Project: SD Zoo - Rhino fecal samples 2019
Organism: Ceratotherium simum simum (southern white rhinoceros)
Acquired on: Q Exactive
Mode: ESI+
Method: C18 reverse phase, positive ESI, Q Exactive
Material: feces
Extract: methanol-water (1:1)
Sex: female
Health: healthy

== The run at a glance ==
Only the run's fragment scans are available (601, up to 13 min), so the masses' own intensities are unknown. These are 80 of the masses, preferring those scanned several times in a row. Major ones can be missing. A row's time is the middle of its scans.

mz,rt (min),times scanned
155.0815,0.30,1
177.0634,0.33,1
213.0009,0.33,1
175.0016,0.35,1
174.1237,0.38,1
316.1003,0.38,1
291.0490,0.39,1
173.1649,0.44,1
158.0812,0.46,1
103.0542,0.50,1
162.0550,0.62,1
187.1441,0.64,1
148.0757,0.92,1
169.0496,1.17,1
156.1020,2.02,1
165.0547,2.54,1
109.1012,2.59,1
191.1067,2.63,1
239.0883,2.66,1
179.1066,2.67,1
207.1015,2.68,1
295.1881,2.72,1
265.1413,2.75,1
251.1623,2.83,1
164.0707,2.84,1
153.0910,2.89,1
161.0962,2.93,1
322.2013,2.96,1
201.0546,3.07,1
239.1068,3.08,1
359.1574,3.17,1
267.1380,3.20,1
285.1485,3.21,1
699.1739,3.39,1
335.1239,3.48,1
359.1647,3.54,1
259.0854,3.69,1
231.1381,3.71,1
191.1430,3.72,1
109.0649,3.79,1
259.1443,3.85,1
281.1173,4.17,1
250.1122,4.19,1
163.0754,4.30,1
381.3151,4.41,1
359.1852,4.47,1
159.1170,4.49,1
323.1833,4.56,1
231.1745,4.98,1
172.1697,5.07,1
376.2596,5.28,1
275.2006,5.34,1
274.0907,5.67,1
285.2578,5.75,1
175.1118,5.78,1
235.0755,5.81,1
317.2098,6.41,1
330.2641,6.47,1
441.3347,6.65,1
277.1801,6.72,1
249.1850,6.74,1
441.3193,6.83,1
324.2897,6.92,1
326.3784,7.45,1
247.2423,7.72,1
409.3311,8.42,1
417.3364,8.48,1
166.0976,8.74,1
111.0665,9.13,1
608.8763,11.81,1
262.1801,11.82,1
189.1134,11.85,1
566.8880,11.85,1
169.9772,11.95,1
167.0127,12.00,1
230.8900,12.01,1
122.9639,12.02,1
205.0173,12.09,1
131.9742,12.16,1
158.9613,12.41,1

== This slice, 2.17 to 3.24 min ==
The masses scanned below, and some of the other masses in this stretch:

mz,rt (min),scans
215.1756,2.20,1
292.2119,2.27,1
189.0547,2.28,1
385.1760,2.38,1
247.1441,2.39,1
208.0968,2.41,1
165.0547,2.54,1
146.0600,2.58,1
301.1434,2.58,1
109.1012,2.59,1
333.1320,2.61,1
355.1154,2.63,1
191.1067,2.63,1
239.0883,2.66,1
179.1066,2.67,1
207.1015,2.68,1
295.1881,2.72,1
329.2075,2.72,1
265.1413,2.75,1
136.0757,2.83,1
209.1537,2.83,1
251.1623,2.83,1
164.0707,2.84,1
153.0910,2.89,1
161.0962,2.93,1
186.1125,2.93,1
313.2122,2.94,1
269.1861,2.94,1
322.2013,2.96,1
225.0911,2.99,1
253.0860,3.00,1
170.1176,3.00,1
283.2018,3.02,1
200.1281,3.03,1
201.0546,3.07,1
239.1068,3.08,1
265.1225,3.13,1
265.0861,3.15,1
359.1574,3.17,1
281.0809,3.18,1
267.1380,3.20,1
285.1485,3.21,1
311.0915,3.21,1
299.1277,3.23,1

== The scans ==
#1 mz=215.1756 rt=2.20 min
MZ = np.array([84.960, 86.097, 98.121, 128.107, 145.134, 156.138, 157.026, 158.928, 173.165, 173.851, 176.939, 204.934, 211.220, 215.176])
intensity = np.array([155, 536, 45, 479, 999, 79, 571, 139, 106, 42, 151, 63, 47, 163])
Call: Likely formula C11H22N2O2 ([M+H]+, ion C11H23N2O2+). Class: Carboxylic acids and derivatives.
Assigned peaks: m/z 86.097 C5H12N+; m/z 128.107 C7H14NO+ loss of C4H9NO; m/z 145.134 C7H17N2O+ loss of C4H6O; m/z 156.138 C9H18NO+ loss of C2H5NO; m/z 173.165 C9H21N2O+ loss of C2H2O; m/z 215.176 precursor
Possible structures for C11H22N2O2 [M+H]+ (probability): CCCC(=O)NCCCCCNC(C)=O (in silico), p=0.10; CC(=O)NCCCCCNC(=O)C(C)C (in silico), p=0.04; something else, p=0.86

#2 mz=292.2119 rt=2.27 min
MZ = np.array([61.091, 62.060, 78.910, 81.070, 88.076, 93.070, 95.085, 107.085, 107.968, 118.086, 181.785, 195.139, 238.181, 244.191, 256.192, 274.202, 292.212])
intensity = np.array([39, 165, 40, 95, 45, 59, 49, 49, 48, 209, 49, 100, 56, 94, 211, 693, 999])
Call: Mass differences fit H2O to 274.202, 2 H2O to 256.192. Low-mass fragments fit 118.086 C5H12NO2+, 88.076 C4H10NO+, 81.070 C6H9+, 62.060 C2H8NO+.

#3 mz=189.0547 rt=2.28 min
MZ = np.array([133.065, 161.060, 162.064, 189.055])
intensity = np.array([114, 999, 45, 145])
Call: Ion formula C11H9O3+; adduct and structure open.
Assigned peaks: m/z 133.065 C9H9O+ loss of C2O2; m/z 161.060 C10H9O2+ loss of CO; m/z 189.055 precursor

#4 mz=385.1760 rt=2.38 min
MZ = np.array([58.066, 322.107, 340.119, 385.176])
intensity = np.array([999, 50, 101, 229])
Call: Ion formula probably C21H25N2O5+.
Assigned peaks: m/z 58.066 C3H8N+; m/z 322.107 C19H16NO4+; m/z 385.176 precursor

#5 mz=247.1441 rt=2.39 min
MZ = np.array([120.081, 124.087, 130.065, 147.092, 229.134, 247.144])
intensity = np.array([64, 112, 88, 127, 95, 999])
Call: Ion formula C14H19N2O2+; adduct and structure open.
Assigned peaks: m/z 120.081 C8H10N+; m/z 130.065 C9H8N+; m/z 147.092 C9H11N2+; m/z 229.134 C14H17N2O+ loss of H2O; m/z 247.144 precursor

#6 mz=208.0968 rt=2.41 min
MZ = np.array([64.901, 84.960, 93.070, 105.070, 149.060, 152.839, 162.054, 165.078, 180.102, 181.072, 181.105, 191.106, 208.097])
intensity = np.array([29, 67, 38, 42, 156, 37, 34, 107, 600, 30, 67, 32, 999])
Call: Ion formula C11H14NO3+; adduct and structure open.
Assigned peaks: m/z 93.070 C7H9+; m/z 105.070 C8H9+; m/z 149.060 C9H9O2+ loss of C2H5NO; m/z 165.078 C9H11NO2+•; m/z 180.102 C10H14NO2+ loss of CO; m/z 208.097 precursor

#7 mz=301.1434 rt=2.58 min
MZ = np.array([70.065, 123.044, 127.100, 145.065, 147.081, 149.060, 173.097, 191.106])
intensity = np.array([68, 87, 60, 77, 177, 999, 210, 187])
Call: Ion formula C18H21O4+; adduct and structure open.
Assigned peaks: m/z 123.044 C7H7O2+; m/z 145.065 C10H9O+; m/z 147.081 C10H11O+; m/z 149.060 C9H9O2+; m/z 173.097 C12H13O+; m/z 191.106 C12H15O2+

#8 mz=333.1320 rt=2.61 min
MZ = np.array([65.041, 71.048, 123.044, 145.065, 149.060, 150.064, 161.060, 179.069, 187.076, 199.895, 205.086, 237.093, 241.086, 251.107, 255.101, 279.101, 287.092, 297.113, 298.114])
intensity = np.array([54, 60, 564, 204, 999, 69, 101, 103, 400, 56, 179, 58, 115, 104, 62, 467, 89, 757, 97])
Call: Ion formula C18H21O6+; adduct and structure open.
Assigned peaks: m/z 123.044 C7H7O2+; m/z 145.065 C10H9O+; m/z 149.060 C9H9O2+; m/z 161.060 C10H9O2+; m/z 187.076 C12H11O2+; m/z 205.086 C12H13O3+; m/z 241.086 C15H13O3+ loss of C3H8O3; m/z 251.107 C17H15O2+; m/z 255.101 C16H15O3+ loss of C2H6O3; m/z 279.101 C18H15O3+ loss of 3 H2O; m/z 287.092 C16H15O5+ loss of C2H6O; m/z 297.113 C18H17O4+ loss of 2 H2O

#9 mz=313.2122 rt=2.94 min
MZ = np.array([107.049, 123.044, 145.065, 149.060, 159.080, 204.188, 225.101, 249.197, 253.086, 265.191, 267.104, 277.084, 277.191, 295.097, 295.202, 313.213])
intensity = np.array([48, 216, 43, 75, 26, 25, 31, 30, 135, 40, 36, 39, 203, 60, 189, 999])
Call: Likely formula C16H28N2O4 ([M+H]+, ion C16H29N2O4+).
Assigned peaks: m/z 107.049 C7H7O+; m/z 123.044 C7H7O2+; m/z 145.065 C10H9O+; m/z 149.060 C9H9O2+; m/z 159.080 C11H11O+; m/z 204.188 C15H24+•; m/z 225.101 C11H15NO4+•; m/z 265.191 C15H25N2O2+ loss of CH4O2; m/z 277.191 C16H25N2O2+ loss of 2 H2O; m/z 295.202 C16H27N2O3+ loss of H2O; m/z 313.213 precursor
Possible structures for C16H28N2O4 [M+H]+ (probability): CCCCCCCCc1cn2c(n1)C(O)C(O)C(O)C2CO, p=0.17; 3-[3,5,6-tris(3-hydroxypropyl)pyrazin-2-yl]propan-1-ol, OCCCc1nc(CCCO)c(CCCO)nc1CCCO, p=0.08; 3-[3,5,6-tris(3-hydroxypropyl)pyridazin-4-yl]propan-1-ol, OCCCc1nnc(CCCO)c(CCCO)c1CCCO, p=0.04; something else, p=0.71

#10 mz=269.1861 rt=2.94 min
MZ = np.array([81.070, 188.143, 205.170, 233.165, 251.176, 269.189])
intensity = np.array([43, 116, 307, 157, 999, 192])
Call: Ion formula C14H25N2O3+; adduct and structure open.
Assigned peaks: m/z 81.070 C6H9+; m/z 188.143 C13H18N+; m/z 205.170 C13H21N2+ loss of CH2O2 + H2O; m/z 233.165 C14H21N2O+ loss of 2 H2O; m/z 251.176 C14H23N2O2+ loss of H2O; m/z 269.189 precursor

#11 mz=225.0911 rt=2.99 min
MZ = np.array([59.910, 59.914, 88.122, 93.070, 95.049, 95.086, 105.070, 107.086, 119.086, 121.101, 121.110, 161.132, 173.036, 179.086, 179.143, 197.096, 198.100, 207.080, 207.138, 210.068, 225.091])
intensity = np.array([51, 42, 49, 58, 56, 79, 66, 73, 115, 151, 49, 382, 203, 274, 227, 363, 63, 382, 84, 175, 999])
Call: Ion formula C15H13O2+; adduct and structure open. A better scan would help confirm this.

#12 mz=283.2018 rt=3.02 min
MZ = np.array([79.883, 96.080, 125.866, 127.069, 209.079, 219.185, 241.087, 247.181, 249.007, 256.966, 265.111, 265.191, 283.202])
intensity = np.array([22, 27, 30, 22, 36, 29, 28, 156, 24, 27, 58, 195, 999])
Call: Ion formula probably C15H27N2O3+. A better scan would help confirm this.
Assigned peaks: m/z 96.080 C6H10N+; m/z 219.185 C14H23N2+ loss of CH2O2 + H2O; m/z 247.181 C15H23N2O+ loss of 2 H2O; m/z 265.191 C15H25N2O2+ loss of H2O; m/z 283.202 precursor

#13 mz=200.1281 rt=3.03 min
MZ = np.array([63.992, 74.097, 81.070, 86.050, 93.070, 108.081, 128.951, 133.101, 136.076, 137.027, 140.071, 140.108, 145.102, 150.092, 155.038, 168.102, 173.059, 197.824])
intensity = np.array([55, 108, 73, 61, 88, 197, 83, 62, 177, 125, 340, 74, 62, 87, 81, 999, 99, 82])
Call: Likely formula C10H17NO3 ([M+H]+, ion C10H18NO3+).
Assigned peaks: m/z 74.097 C4H12N+; m/z 81.070 C6H9+; m/z 93.070 C7H9+; m/z 108.081 C7H10N+ loss of C3H8O3; m/z 136.076 C8H10NO+; m/z 140.071 C7H10NO2+ loss of C3H8O; m/z 140.108 C8H14NO+ loss of C2H4O2; m/z 150.092 C9H12NO+; m/z 168.102 C9H14NO2+ loss of CH4O

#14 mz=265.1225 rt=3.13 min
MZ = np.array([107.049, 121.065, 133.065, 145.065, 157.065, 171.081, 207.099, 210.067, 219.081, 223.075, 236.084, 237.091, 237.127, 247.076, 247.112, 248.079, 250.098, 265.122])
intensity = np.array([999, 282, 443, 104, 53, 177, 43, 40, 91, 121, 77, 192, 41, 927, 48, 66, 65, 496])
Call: Ion formula C18H17O2+; adduct and structure open.
Assigned peaks: m/z 107.049 C7H7O+; m/z 121.065 C8H9O+; m/z 133.065 C9H9O+; m/z 145.065 C10H9O+; m/z 157.065 C11H9O+; m/z 171.081 C12H11O+ loss of C6H6O; m/z 219.081 C16H11O+ loss of C2H6O; m/z 223.075 C15H11O2+ loss of C3H6; m/z 237.091 C16H13O2+ loss of C2H4; m/z 237.127 C17H17O+ loss of CO; m/z 247.112 C18H15O+ loss of H2O; m/z 265.122 precursor
Possible structures (probability): 5,6,11,12-tetrahydrochrysene-2,8-diol, Oc1ccc2c(c1)CCC1=C2CCc2cc(O)ccc21 as [M+H]+, p=0.06; 3'-methyl-2,2'-spirobi[1,3-dihydroindene]-1',5,5'-triol, CC1c2cc(O)ccc2C(O)C12Cc1ccc(O)cc1C2 as [M+H-H2O]+, p=0.04; something else, p=0.90

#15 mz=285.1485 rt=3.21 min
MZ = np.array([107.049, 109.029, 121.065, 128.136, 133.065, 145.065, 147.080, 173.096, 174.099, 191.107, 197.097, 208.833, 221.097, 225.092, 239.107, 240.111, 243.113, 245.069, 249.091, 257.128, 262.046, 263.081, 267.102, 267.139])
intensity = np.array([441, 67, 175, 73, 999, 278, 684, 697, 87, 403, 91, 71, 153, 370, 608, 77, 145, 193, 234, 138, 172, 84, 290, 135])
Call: Ion formula C18H21O3+; adduct and structure open.
Assigned peaks: m/z 107.049 C7H7O+; m/z 109.029 C6H5O2+; m/z 121.065 C8H9O+; m/z 133.065 C9H9O+; m/z 145.065 C10H9O+; m/z 147.080 C10H11O+; m/z 173.096 C12H13O+; m/z 191.107 C12H15O2+ loss of C6H6O; m/z 221.097 C16H13O+; m/z 225.092 C15H13O2+ loss of C3H8O; m/z 239.107 C16H15O2+ loss of C2H6O

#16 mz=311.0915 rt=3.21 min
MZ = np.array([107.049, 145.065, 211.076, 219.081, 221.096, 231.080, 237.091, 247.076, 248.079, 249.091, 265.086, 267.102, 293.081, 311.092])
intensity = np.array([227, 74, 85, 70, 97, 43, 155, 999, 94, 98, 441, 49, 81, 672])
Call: Likely formula C18H14O5 ([M+H]+, ion C18H15O5+).
Assigned peaks: m/z 107.049 C7H7O+; m/z 145.065 C10H9O+; m/z 211.076 C14H11O2+; m/z 219.081 C16H11O+ loss of C2H4O4; m/z 221.096 C16H13O+ loss of C2H2O4; m/z 231.080 C17H11O+ loss of CH4O4; m/z 237.091 C16H13O2+ loss of C2H2O3; m/z 247.076 C17H11O2+ loss of CH2O2 + H2O; m/z 249.091 C17H13O2+ loss of CH2O3; m/z 265.086 C17H13O3+ loss of CH2O2; m/z 267.102 C17H15O3+ loss of CO2; m/z 293.081 C18H13O4+ loss of H2O; m/z 311.092 precursor

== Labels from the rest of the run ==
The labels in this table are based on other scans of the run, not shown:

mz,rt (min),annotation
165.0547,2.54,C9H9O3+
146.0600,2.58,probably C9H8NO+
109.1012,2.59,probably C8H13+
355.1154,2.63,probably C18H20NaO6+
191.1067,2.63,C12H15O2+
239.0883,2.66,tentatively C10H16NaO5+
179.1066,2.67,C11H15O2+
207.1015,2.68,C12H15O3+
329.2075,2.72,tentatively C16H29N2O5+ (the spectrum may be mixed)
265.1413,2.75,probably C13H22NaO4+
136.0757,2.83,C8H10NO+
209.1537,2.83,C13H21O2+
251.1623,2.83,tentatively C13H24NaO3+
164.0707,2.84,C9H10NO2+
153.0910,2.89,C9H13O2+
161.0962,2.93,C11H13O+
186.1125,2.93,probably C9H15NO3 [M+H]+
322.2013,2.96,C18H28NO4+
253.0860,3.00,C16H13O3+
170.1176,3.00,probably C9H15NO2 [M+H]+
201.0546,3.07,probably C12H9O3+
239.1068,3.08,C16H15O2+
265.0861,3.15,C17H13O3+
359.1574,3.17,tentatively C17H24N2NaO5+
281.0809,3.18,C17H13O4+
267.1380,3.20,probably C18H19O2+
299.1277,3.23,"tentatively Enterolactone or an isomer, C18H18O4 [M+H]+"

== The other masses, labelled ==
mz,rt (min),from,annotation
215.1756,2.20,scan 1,probably C11H22N2O2 [M+H]+
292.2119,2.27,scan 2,unknown
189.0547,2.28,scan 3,C11H9O3+
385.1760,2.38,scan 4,tentatively C21H25N2O5+
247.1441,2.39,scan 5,C14H19N2O2+
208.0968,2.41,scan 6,C11H14NO3+
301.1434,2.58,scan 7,C18H21O4+
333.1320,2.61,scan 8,C18H21O6+
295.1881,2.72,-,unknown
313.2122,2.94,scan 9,probably C16H28N2O4 [M+H]+
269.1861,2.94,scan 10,C14H25N2O3+
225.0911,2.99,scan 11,probably C15H13O2+
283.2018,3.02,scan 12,tentatively C15H27N2O3+
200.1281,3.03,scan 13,probably C10H17NO3 [M+H]+
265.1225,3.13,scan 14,C18H17O2+
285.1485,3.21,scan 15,C18H21O3+
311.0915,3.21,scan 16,probably C18H14O5 [M+H]+